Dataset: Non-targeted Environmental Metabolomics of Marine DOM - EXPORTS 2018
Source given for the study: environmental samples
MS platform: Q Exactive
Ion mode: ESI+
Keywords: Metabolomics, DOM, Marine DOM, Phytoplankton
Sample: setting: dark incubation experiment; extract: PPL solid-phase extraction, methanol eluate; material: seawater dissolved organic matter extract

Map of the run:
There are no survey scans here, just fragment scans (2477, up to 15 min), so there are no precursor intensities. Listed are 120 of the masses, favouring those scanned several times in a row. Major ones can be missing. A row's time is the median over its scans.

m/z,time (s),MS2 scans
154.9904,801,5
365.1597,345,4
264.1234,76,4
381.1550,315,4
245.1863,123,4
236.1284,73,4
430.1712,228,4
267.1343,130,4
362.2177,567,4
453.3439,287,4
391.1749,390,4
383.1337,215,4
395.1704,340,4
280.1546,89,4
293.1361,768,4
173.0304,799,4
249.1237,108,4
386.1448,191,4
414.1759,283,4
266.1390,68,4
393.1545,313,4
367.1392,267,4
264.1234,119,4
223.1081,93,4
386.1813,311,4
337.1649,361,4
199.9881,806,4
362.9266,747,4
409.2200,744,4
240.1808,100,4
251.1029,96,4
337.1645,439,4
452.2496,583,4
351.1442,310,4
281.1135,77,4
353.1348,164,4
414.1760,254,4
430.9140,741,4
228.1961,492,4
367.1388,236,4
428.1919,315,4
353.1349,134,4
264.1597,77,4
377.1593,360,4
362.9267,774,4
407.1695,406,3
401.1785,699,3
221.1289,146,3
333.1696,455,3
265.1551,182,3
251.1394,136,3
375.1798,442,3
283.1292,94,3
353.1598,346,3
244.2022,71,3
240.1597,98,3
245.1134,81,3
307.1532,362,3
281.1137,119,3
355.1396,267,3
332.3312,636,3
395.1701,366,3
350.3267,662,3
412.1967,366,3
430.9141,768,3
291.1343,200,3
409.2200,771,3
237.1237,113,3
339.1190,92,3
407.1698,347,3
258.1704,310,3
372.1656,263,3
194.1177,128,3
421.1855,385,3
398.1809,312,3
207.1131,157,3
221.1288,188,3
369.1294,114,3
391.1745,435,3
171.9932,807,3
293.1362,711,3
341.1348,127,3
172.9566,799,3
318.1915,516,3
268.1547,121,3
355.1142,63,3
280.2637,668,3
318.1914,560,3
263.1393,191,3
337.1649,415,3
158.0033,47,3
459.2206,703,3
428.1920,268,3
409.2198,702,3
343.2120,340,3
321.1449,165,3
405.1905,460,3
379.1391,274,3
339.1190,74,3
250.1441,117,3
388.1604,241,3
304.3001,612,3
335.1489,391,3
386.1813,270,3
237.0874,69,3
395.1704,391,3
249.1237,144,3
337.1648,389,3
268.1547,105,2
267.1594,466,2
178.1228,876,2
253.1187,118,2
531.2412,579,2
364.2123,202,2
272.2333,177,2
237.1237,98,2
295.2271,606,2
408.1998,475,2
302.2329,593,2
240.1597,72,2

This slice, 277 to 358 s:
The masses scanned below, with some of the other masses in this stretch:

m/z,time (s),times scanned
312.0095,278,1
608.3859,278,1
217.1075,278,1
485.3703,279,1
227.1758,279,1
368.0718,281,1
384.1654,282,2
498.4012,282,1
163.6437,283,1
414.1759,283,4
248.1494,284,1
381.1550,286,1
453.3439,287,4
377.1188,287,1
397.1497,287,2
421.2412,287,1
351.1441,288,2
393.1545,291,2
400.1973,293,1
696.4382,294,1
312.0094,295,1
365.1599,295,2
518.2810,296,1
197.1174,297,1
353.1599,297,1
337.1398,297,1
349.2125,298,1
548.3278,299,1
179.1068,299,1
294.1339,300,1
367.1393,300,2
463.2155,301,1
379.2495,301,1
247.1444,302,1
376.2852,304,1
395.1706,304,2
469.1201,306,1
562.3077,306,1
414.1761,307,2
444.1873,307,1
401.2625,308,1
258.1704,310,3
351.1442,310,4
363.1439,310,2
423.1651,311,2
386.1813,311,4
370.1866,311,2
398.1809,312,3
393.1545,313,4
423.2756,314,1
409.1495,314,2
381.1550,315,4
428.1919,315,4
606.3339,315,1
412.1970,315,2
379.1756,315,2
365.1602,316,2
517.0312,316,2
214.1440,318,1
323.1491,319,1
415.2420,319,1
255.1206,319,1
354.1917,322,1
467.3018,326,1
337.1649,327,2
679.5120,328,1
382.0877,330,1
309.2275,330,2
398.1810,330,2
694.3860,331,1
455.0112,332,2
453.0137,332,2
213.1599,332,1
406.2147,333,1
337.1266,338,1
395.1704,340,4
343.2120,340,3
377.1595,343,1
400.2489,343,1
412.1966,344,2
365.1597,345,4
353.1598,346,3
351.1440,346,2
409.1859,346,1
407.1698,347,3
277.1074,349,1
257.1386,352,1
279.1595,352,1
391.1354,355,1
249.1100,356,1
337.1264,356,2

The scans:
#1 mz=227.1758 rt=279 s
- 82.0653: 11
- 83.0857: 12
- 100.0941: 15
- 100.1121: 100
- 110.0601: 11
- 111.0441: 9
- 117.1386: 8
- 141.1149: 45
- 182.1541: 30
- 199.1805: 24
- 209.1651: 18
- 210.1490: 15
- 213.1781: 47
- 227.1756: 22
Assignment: Tentatively 1,8-diazacyclotetradecane-2,7-dione, O=C1CCCCC(=O)NCCCCCCN1 (C12H22N2O2, [M+H]+). Estimated probability 0.56.
Possible structures for C12H22N2O2 [M+H]+ (probability): 1,8-diazacyclotetradecane-2,7-dione, O=C1CCCCC(=O)NCCCCCCN1: 56%; not listed: 44%
Assigned peaks: 82.0653: C5H8N+ loss of C7H15NO2; 83.0857: C6H11+ loss of C6H12N2O2; 100.1121: C6H14N+ loss of C6H9NO2; 110.0601: C6H8NO+ loss of C6H15NO; 111.0441: C6H7O2+ loss of C6H16N2; 117.1386: C6H17N2+ loss of C6H6O2; 182.1541: C11H20NO+ loss of CH3NO; 199.1805: C11H23N2O+ loss of CO; 209.1651: C12H21N2O+ loss of H2O; 210.1490: C12H20NO2+ loss of NH3; 227.1756: precursor

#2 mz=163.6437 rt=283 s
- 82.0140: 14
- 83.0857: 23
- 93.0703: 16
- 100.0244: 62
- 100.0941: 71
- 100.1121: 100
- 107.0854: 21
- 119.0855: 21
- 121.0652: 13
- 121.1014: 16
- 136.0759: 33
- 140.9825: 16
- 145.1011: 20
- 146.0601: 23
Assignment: Unknown.

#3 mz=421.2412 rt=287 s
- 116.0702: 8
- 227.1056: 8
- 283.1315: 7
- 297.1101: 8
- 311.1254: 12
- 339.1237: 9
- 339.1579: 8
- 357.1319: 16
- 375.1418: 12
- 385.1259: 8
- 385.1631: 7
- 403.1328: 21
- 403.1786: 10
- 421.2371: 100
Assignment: Not annotated.

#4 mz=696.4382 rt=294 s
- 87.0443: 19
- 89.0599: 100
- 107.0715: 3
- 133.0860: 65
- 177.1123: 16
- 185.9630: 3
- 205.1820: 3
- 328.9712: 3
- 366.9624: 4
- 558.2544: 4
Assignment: Likely HO-PEG15-OH, OCCOCCOCCOCCOCCOCCOCCOCCOCCOCCOCCOCCOCCOCCOCCO (C30H62O16, [M+NH4]+). Estimated probability 0.89.
Possible structures for C30H62O16 [M+NH4]+ (probability): HO-PEG15-OH, OCCOCCOCCOCCOCCOCCOCCOCCOCCOCCOCCOCCOCCOCCOCCO: 89%; not listed: 11%
Assigned peaks: 87.0443: C4H7O2+; 89.0599: C4H9O2+ from *CCOCCO; 133.0860: C6H13O3+ from *CCOCCOCCO; 177.1123: C8H17O4+ from *CCOCCOCCOCCO

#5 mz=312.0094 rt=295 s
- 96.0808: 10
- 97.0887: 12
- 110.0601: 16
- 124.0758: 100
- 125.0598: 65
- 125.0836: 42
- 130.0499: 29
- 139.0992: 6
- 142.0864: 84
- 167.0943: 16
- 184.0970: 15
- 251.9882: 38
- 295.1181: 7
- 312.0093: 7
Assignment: Losses from the precursor: C2H4O2 to 251.9882. Fragments with one fitting formula: 110.0601 C6H8NO+, 96.0808 C6H10N+.

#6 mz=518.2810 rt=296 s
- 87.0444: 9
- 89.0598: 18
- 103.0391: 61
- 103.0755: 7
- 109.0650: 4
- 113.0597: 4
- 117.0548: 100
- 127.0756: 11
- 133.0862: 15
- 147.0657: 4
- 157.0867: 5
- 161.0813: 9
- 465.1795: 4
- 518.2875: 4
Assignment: Tentatively COC(=O)COCCOCCOCCOCCOCCOCCOCCOCCOCC(=O)O (C21H40O13, [M+NH4]+). Estimated probability 0.64. Likely class: Carboxylic acids and derivatives.
Possible structures for C21H40O13 [M+NH4]+ (probability): COC(=O)COCCOCCOCCOCCOCCOCCOCCOCCOCC(=O)O: 64%; not listed: 36%
Assigned peaks: 87.0444: C4H7O2+; 89.0598: C4H9O2+; 103.0391: C4H7O3+; 103.0755: C5H11O2+; 117.0548: C5H9O3+; 127.0756: C7H11O2+; 133.0862: C6H13O3+; 157.0867: C8H13O3+; 161.0813: C7H13O4+; 518.2875: precursor

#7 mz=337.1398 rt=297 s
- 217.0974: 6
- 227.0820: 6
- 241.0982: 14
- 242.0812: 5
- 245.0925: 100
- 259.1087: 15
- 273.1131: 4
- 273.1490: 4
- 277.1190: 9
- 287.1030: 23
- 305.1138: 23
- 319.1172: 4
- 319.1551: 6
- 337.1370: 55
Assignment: Formula candidates: C16H21N2O6+ 0.54. The first would be C16H20N2O6 as [M+H]+. Assuming C16H21N2O6+: peaks explained: 305.1138 C15H17N2O5+, 287.1030 C15H15N2O4+, 277.1190 C14H17N2O4+, 259.1087 C14H15N2O3+, 245.0925 C13H13N2O3+, 242.0812 C14H12NO3+, 241.0982 C14H13N2O2+, 227.0820 C13H11N2O2+, 217.0974 C12H13N2O2+. Losses from the precursor: CH4O to 305.1138.

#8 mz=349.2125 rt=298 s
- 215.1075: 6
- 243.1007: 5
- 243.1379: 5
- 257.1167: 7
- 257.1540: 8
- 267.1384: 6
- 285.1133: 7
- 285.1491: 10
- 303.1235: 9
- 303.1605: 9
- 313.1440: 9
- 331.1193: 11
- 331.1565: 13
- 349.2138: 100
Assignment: Probably not a sample metabolite as such: calcium adduct ion, CaC13H33N4O4+. Estimated probability 0.56.

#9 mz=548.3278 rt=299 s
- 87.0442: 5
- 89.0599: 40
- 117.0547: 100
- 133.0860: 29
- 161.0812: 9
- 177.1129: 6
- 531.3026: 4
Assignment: Likely COC(=O)COCCOCCOCCOCCOCCOCCOCCOCCOCCOCCO (C23H46O13, [M+NH4]+). Estimated probability 0.73. Likely class: Carboxylic acids and derivatives.
Possible structures for C23H46O13 [M+NH4]+ (probability): COC(=O)COCCOCCOCCOCCOCCOCCOCCOCCOCCOCCO: 73%; O=C(O)CCOCCOCCOCCOCCOCCOCCOCCOCCOCCOCCO: 4%; not listed: 23%
Assigned peaks: 87.0442: C4H7O2+; 89.0599: C4H9O2+ from *CCOCCO; 117.0547: C5H9O3+; 133.0860: C6H13O3+ from *CCOCCOCCO; 161.0812: C7H13O4+; 177.1129: C8H17O4+ from *CCOCCOCCOCCO

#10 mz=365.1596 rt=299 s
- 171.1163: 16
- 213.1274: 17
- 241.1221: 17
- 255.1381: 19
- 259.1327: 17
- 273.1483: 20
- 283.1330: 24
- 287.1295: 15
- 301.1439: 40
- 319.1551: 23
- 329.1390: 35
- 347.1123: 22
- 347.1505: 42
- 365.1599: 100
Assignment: C19H25O7+; most likely C19H24O7 as [M+H]+. No structure assigned. Estimated probability 0.90.
Assigned peaks: 171.1163: C13H15+ loss of C6H10O7; 213.1274: C15H17O+ loss of C4H8O6; 241.1221: C16H17O2+ loss of C3H8O5; 255.1381: C17H19O2+ loss of C2H6O5; 259.1327: C16H19O3+ loss of C3H6O4; 273.1483: C17H21O3+ loss of C2H4O4; 283.1330: C18H19O3+; 301.1439: C18H21O4+ loss of CH2O2 + H2O; 319.1551: C18H23O5+ loss of CH2O2; 329.1390: C19H21O5+ loss of 2 H2O; 365.1599: precursor

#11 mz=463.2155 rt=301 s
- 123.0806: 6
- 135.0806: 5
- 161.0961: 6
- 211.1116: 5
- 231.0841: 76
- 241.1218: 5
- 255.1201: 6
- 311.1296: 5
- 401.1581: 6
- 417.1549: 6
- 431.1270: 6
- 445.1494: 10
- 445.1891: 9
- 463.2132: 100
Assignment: Fragments with one fitting formula: 135.0806 C9H11O+.

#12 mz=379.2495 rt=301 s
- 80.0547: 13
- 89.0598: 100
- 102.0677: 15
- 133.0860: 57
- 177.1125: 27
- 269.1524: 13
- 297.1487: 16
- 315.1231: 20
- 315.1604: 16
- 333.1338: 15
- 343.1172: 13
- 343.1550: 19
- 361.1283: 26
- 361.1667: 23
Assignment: Ion formula probably C22H35O5+.

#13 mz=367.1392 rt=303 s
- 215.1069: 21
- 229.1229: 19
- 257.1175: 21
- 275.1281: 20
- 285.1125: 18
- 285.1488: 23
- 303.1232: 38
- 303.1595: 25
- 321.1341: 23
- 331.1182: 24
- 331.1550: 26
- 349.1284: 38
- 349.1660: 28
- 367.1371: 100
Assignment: C18H23O8+; most likely C18H22O8 as [M+H]+. No structure assigned. Estimated probability 0.89.
Assigned peaks: 215.1069: C14H15O2+ loss of C4H8O6; 229.1229: C15H17O2+ loss of C3H6O6; 257.1175: C16H17O3+ loss of C2H6O5; 275.1281: C16H19O4+ loss of C2H4O4; 285.1125: C17H17O4+; 303.1232: C17H19O5+ loss of CH2O2 + H2O; 321.1341: C17H21O6+ loss of CH2O2; 331.1182: C18H19O6+ loss of 2 H2O; 349.1284: C18H21O7+ loss of H2O; 367.1371: precursor

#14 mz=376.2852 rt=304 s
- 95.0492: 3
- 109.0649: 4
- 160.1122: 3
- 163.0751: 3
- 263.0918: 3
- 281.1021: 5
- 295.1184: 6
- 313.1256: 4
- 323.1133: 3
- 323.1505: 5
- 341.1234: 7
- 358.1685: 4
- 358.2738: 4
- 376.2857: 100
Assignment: Ion formula C23H38NO3+; adduct and structure open. A better scan would help confirm this.

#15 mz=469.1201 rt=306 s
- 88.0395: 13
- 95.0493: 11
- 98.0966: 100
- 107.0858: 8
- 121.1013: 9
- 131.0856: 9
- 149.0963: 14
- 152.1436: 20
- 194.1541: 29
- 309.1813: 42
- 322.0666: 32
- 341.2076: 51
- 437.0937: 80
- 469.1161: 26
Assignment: Losses from the precursor: CH4O to 437.0937. Fragments with one fitting formula: 152.1436 C10H18N+, 149.0963 C10H13O+, 131.0856 C10H11+, 121.1013 C9H13+, 107.0858 C8H11+, 98.0966 C6H12N+, 95.0493 C6H7O+, 88.0395 C3H6NO2+.

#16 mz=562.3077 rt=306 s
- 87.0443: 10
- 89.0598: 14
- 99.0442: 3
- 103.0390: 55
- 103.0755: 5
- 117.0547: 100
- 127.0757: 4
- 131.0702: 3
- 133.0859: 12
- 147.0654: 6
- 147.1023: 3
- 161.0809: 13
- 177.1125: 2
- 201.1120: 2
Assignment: Tentatively COC(=O)COCCOCCOCCOCCOCCOCCOCCOCCOCCOCC(=O)O (C23H44O14, [M+NH4]+). Estimated probability 0.62. Likely class: Carboxylic acids and derivatives.
Possible structures for C23H44O14 [M+NH4]+ (probability): COC(=O)COCCOCCOCCOCCOCCOCCOCCOCCOCCOCC(=O)O: 62%; not listed: 38%
Assigned peaks: 87.0443: C4H7O2+; 89.0598: C4H9O2+; 103.0390: C4H7O3+; 103.0755: C5H11O2+; 117.0547: C5H9O3+; 127.0757: C7H11O2+; 133.0859: C6H13O3+; 147.0654: C6H11O4+; 161.0809: C7H13O4+

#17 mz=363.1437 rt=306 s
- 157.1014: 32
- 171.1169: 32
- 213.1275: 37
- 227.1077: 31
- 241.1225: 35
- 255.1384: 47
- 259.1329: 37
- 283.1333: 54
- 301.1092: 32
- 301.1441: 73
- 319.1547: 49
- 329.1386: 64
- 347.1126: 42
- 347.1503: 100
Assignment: Ion formula C19H23O7+; adduct and structure open. Estimated probability 0.99.
Assigned peaks: 157.1014: C12H13+; 171.1169: C13H15+ loss of C6H8O7; 213.1275: C15H17O+ loss of C4H6O6; 227.1077: C15H15O2+ loss of C4H8O5; 241.1225: C16H17O2+ loss of C3H6O5; 255.1384: C17H19O2+ loss of C2H4O5; 259.1329: C16H19O3+ loss of C3H4O4; 283.1333: C18H19O3+ loss of CH4O4; 301.1441: C18H21O4+ loss of CH2O3; 319.1547: C18H23O5+ loss of CO2; 347.1126: C18H19O7+ loss of CH4

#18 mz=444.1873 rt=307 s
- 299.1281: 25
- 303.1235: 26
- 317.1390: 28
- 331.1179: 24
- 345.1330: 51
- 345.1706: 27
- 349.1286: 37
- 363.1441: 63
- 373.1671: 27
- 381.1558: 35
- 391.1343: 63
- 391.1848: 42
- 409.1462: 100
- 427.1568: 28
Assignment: Ion formula C20H30NO10+; adduct and structure open. Estimated probability 1.00.
Assigned peaks: 299.1281: C18H19O4+; 303.1235: C17H19O5+; 317.1390: C18H21O5+; 331.1179: C18H19O6+; 345.1330: C19H21O6+; 349.1286: C18H21O7+; 363.1441: C19H23O7+; 381.1558: C19H25O8+ loss of CH5NO2; 391.1848: C17H29NO9+•

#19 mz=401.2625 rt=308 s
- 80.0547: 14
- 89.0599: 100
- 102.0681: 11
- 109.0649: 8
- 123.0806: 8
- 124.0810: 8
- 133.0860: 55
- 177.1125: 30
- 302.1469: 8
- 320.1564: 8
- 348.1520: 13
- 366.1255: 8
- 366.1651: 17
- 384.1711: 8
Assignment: Fragments with one fitting formula: 133.0860 C6H13O3+, 109.0649 C7H9O+, 89.0599 C4H9O2+.

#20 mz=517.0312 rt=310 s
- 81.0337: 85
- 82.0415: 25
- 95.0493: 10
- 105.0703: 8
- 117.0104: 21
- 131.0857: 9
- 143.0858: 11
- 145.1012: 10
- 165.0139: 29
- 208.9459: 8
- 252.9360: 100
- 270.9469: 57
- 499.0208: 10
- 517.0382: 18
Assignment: Losses from the precursor: H2O to 499.0208. Fragments with one fitting formula: 145.1012 C11H13+, 143.0858 C11H11+, 131.0857 C10H11+, 105.0703 C8H9+, 95.0493 C6H7O+, 81.0337 C5H5O+.

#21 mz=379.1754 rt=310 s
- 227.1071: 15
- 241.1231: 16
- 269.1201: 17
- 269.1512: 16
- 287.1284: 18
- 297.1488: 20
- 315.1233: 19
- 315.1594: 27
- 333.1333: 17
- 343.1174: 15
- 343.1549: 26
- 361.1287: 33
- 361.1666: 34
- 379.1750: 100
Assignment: C20H27O7+; most likely C20H26O7 as [M+H]+. No structure assigned. Estimated probability 0.92.
Assigned peaks: 227.1071: C15H15O2+ loss of C5H12O5; 241.1231: C16H17O2+ loss of C4H10O5; 287.1284: C17H19O4+ loss of C3H8O3; 297.1488: C19H21O3+; 315.1233: C18H19O5+; 315.1594: C19H23O4+ loss of CH2O2 + H2O; 333.1333: C18H21O6+ loss of C2H6O; 343.1549: C20H23O5+ loss of 2 H2O; 379.1750: precursor

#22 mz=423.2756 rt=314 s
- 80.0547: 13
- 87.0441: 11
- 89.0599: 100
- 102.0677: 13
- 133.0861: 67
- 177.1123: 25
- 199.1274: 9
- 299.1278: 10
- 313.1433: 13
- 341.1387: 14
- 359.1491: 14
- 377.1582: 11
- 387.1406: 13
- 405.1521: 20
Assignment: Fragments with one fitting formula: 133.0861 C6H13O3+, 89.0599 C4H9O2+, 87.0441 C4H7O2+.

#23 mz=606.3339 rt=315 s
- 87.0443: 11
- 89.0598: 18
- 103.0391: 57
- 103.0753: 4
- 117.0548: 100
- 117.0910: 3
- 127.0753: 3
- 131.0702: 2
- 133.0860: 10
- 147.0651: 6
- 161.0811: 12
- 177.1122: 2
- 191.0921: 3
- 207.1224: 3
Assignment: Likely COC(=O)COCCOCCOCCOCCOCCOCCOCCOCCOCCOCCOCC(=O)O (C25H48O15, [M+NH4]+). Estimated probability 0.71. Likely class: Carboxylic acids and derivatives.
Possible structures for C25H48O15 [M+NH4]+ (probability): COC(=O)COCCOCCOCCOCCOCCOCCOCCOCCOCCOCCOCC(=O)O: 71%; not listed: 29%
Assigned peaks: 87.0443: C4H7O2+; 89.0598: C4H9O2+; 103.0391: C4H7O3+; 103.0753: C5H11O2+; 117.0548: C5H9O3+ from *CCOCC(=O)OC; 133.0860: C6H13O3+; 147.0651: C6H11O4+; 161.0811: C7H13O4+ from *CCOCCOCC(=O)OC

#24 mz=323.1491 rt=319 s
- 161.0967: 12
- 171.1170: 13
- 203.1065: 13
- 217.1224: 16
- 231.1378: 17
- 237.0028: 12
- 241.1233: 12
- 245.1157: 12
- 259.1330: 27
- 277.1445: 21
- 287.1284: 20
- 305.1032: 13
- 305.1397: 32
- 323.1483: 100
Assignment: C17H23O6+; most likely C17H22O6 as [M+H]+. No structure assigned. Estimated probability 0.83.
Assigned peaks: 161.0967: C11H13O+ loss of C6H10O5; 171.1170: C13H15+ loss of C4H8O6; 203.1065: C13H15O2+ loss of C4H8O4; 217.1224: C14H17O2+ loss of C3H6O4; 231.1378: C15H19O2+ loss of C2H4O4; 241.1233: C16H17O2+; 259.1330: C16H19O3+ loss of CH2O2 + H2O; 277.1445: C16H21O4+ loss of CH2O2; 287.1284: C17H19O4+ loss of 2 H2O; 305.1397: C17H21O5+ loss of H2O; 323.1483: precursor

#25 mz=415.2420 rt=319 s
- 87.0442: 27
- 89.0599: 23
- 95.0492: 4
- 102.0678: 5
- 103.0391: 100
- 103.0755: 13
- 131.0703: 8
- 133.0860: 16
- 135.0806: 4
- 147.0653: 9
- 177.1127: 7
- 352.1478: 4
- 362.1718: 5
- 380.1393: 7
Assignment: Fragments with one fitting formula: 147.0653 C6H11O4+, 133.0860 C6H13O3+, 131.0703 C6H11O3+, 103.0755 C5H11O2+, 103.0391 C4H7O3+, 89.0599 C4H9O2+, 87.0442 C4H7O2+.

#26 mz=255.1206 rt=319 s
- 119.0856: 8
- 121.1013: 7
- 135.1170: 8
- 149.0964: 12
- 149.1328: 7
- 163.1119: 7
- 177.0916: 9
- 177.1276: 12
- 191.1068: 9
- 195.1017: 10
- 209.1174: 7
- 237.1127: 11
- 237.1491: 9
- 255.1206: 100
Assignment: Ion formula probably C11H20NaO5+. The call may need more than this one scan. Estimated probability 0.69.
Assigned peaks: 119.0856: C9H11+; 121.1013: C9H13+; 135.1170: C10H15+; 149.0964: C10H13O+; 163.1119: C11H15O+; 177.0916: C11H13O2+; 195.1017: C11H15O3+; 255.1206: precursor

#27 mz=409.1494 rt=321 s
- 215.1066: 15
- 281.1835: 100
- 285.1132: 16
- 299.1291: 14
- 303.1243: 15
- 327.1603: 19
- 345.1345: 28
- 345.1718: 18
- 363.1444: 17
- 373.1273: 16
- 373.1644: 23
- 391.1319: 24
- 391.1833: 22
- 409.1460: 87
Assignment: C20H25O9+; most likely C20H24O9 as [M+H]+. No structure assigned. Estimated probability 0.75.
Assigned peaks: 215.1066: C14H15O2+ loss of C6H10O7; 285.1132: C17H17O4+ loss of C3H8O5; 299.1291: C18H19O4+ loss of C2H6O5; 345.1345: C19H21O6+ loss of CH2O2 + H2O; 363.1444: C19H23O7+ loss of CH2O2; 409.1460: precursor

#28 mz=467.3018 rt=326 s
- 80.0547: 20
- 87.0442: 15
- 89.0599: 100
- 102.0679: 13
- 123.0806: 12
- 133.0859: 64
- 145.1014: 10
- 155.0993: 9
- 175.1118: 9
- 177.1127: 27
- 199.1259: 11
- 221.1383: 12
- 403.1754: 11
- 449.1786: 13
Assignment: Formula candidates: C26H43O7+ 0.14. Fragments with one fitting formula: 145.1014 C11H13+, 133.0859 C6H13O3+, 89.0599 C4H9O2+, 87.0442 C4H7O2+.

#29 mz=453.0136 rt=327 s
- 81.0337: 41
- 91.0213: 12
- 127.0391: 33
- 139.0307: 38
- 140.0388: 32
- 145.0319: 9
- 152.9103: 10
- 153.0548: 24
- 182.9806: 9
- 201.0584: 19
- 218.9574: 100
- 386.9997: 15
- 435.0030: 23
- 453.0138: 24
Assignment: Losses from the precursor: H2O to 435.0030. Fragments with one fitting formula: 153.0548 C8H9O3+, 127.0391 C6H7O3+, 81.0337 C5H5O+.

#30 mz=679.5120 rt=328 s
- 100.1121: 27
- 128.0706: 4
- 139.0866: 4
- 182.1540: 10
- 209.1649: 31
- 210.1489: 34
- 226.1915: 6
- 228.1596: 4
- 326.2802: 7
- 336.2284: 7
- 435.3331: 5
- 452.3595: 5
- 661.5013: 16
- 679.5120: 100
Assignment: Tentatively O=C1CCCCC(=O)NCCCCCCNC(=O)CCCCC(=O)NCCCCCCNC(=O)CCCCC(=O)NCCCCCCN1 or a related isomer (C36H66N6O6, [M+H]+). Estimated probability 0.51.
Possible structures for C36H66N6O6 [M+H]+ (probability): O=C1CCCCC(=O)NCCCCCCNC(=O)CCCCC(=O)NCCCCCCNC(=O)CCCCC(=O)NCCCCCCN1: 35%; not listed: 65%
Assigned peaks: 100.1121: C6H14N+; 128.0706: C6H10NO2+; 139.0866: C7H11N2O+; 182.1540: C11H20NO+; 209.1649: C12H21N2O+; 210.1489: C12H20NO2+; 226.1915: C12H24N3O+; 228.1596: C12H22NO3+; 326.2802: C18H36N3O2+; 336.2284: C18H30N3O3+; 435.3331: C24H43N4O3+; 452.3595: C24H46N5O3+; 661.5013: C36H65N6O5+ loss of H2O; 679.5120: precursor

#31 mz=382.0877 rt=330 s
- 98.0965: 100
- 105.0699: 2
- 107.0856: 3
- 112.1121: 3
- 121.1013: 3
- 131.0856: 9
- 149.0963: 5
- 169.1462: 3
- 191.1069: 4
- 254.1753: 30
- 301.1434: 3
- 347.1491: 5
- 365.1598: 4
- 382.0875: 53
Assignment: Fragments with one fitting formula: 131.0856 C10H11+, 98.0965 C6H12N+.

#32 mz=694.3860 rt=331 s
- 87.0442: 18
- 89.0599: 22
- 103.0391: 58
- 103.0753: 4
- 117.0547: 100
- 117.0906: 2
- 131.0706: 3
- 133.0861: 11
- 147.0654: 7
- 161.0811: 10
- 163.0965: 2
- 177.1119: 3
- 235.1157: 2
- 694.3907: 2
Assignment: Tentatively COC(=O)COCCOCCOCCOCCOCCOCCOCCOCCOCCOCCOCCOCCOCC(=O)O (C29H56O17, [M+NH4]+). Estimated probability 0.62. Likely class: Carboxylic acids and derivatives.
Possible structures for C29H56O17 [M+NH4]+ (probability): COC(=O)COCCOCCOCCOCCOCCOCCOCCOCCOCCOCCOCCOCCOCC(=O)O: 62%; not listed: 38%
Assigned peaks: 87.0442: C4H7O2+; 89.0599: C4H9O2+; 103.0391: C4H7O3+; 117.0547: C5H9O3+; 133.0861: C6H13O3+; 147.0654: C6H11O4+; 161.0811: C7H13O4+; 694.3907: precursor

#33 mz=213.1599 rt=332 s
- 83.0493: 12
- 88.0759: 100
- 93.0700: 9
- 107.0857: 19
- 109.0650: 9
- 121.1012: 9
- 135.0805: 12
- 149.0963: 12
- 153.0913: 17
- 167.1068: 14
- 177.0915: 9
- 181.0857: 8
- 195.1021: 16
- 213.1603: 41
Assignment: C11H21N2O2+; most likely C11H20N2O2 as [M+H]+. No structure assigned. Estimated probability 0.79.
Assigned peaks: 83.0493: C5H7O+ loss of C6H14N2O; 88.0759: C4H10NO+ loss of C7H11NO; 93.0700: C7H9+ loss of C4H12N2O2; 107.0857: C8H11+ loss of C3H10N2O2; 109.0650: C7H9O+ loss of C4H12N2O; 121.1012: C9H13+ loss of C2H8N2O2; 135.0805: C9H11O+; 149.0963: C10H13O+; 153.0913: C9H13O2+ loss of C2H8N2; 167.1068: C10H15O2+ loss of CH6N2; 213.1603: precursor

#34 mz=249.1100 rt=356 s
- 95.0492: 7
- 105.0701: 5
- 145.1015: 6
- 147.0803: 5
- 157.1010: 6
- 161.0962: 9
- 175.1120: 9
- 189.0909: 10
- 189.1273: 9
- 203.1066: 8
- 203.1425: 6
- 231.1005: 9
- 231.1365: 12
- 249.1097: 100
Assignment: Ion formula probably C12H18NaO4+. The call may need more than this one scan. Estimated probability 0.81.
Assigned peaks: 95.0492: C6H7O+ loss of C6H11NaO3; 105.0701: C8H9+ loss of C4H9NaO4; 145.1015: C11H13+; 147.0803: C10H11O+; 157.1010: C12H13+; 161.0962: C11H13O+; 175.1120: C12H15O+; 189.0909: C12H13O2+; 249.1097: precursor

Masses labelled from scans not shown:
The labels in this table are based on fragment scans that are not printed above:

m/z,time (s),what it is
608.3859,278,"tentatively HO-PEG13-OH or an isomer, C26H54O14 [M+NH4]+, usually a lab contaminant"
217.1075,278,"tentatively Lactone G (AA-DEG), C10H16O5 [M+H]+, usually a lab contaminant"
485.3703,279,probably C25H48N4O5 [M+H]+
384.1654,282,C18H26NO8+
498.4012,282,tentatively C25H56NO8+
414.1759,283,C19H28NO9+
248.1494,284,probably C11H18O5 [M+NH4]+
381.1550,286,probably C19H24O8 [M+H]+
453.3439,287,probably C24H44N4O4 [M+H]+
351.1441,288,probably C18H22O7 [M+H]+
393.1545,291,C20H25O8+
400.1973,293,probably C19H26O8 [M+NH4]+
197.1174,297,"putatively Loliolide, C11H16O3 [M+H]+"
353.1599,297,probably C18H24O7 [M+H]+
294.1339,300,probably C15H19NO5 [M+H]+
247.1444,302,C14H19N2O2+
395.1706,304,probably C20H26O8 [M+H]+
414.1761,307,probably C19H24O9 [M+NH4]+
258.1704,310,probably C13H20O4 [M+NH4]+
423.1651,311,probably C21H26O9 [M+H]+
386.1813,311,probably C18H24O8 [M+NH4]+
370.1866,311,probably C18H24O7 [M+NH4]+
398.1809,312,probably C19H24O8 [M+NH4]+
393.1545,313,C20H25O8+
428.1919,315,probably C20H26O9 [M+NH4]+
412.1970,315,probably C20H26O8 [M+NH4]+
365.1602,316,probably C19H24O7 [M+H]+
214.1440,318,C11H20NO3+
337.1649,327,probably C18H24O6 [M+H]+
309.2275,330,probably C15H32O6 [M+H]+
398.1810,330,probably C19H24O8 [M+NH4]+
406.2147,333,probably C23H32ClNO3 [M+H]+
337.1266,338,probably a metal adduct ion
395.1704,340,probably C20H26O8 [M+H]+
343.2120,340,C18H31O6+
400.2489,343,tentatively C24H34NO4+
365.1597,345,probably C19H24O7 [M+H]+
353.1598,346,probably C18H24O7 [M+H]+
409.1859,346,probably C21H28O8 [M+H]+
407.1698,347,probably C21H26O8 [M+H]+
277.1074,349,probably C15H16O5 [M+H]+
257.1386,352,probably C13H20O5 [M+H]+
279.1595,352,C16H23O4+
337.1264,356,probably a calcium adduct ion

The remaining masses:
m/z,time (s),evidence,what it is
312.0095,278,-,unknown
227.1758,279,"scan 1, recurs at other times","tentatively 1,8-diazacyclotetradecane-2,7-dione, C12H22N2O2 [M+H]+, usually a lab contaminant (perhaps background, or a peak's tail)"
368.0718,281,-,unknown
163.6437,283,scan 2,unknown
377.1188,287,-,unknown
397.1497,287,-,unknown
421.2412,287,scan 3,unknown
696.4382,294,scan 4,"likely HO-PEG15-OH, C30H62O16 [M+NH4]+, usually a lab contaminant"
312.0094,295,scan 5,unknown
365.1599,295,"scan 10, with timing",probably [M+H-H2O]+ of the molecule that gives 400.1973 (C19H26O8)
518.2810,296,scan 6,"tentatively COC(=O)COCCOCCOCCOCCOCCOCCOCCOCCOCC(=O)O, C21H40O13 [M+NH4]+, usually a lab contaminant"
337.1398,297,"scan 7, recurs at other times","unknown (perhaps background, or a peak's tail)"
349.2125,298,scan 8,probably a calcium adduct ion
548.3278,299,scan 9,"likely COC(=O)COCCOCCOCCOCCOCCOCCOCCOCCOCCOCCO, C23H46O13 [M+NH4]+, usually a lab contaminant"
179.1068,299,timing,probably [M+H-H2O]+ of the molecule that gives 197.1174 (putatively Loliolide)
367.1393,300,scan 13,probably C18H22O8 [M+H]+
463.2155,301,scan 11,unknown
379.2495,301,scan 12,tentatively C22H35O5+
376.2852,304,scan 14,probably C23H38NO3+
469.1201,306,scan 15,unknown
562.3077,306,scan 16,"tentatively COC(=O)COCCOCCOCCOCCOCCOCCOCCOCCOCCOCC(=O)O, C23H44O14 [M+NH4]+, usually a lab contaminant"
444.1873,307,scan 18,C20H30NO10+
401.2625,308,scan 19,unknown
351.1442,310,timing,probably [M+H-H2O]+ of the molecule that gives 386.1813 (C18H24O8)
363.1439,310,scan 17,C19H23O7+
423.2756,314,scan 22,unknown
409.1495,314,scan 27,probably C20H24O9 [M+H]+
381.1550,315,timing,probably [M+H]+ of the molecule that gives 398.1809 (C19H24O8)
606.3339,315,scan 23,"likely COC(=O)COCCOCCOCCOCCOCCOCCOCCOCCOCCOCCOCC(=O)O, C25H48O15 [M+NH4]+, usually a lab contaminant"
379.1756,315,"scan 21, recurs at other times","probably C20H26O7 [M+H]+ (perhaps background, or a peak's tail)"
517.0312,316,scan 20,unknown
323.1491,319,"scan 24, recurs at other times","probably C17H22O6 [M+H]+ (perhaps background, or a peak's tail)"
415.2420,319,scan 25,unknown
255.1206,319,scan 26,tentatively C11H20NaO5+
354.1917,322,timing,probably [M+NH4]+ of the molecule that gives 337.1649 (C18H24O6)
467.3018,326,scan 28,unknown
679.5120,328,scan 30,"tentatively O=C1CCCCC(=O)NCCCCCCNC(=O)CCCCC(=O)NCCCCCCNC(=O)CCCCC(=O)NCCCCCCN1 or an isomer, C36H66N6O6 [M+H]+, usually a lab contaminant"
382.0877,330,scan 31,unknown
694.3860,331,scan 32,"tentatively COC(=O)COCCOCCOCCOCCOCCOCCOCCOCCOCCOCCOCCOCCOCC(=O)O, C29H56O17 [M+NH4]+, usually a lab contaminant"
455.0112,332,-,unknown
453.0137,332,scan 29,unknown
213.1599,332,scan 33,probably C11H20N2O2 [M+H]+
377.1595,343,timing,probably [M+H-H2O]+ of the molecule that gives 395.1704 (C20H26O8)
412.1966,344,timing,probably [M+NH4]+ of the molecule that gives 395.1704 (C20H26O8)
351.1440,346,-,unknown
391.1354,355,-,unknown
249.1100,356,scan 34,tentatively C12H18NaO4+

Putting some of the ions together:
- At 293 s, 2 masses probably come from one molecule, C19H26O8: 400.1973 [M+NH4]+ and 365.1599 [M+H-H2O]+.
- At 297 s, 2 masses probably come from one molecule, putatively Loliolide (C11H16O3): 197.1174 [M+H]+ and 179.1068 [M+H-H2O]+.
- At 311 s, 2 masses probably come from one molecule, C18H24O8: 386.1813 [M+NH4]+ and 351.1442 [M+H-H2O]+.
- At 312 s, 2 masses probably come from one molecule, C19H24O8: 398.1809 [M+NH4]+ and 381.1550 [M+H]+.
- At 327 s, 2 masses probably come from one molecule, C18H24O6: 337.1649 [M+H]+ and 354.1917 [M+NH4]+.
- At 340 s, 3 masses probably come from one molecule, C20H26O8: 395.1704 [M+H]+, 412.1966 [M+NH4]+ and 377.1595 [M+H-H2O]+.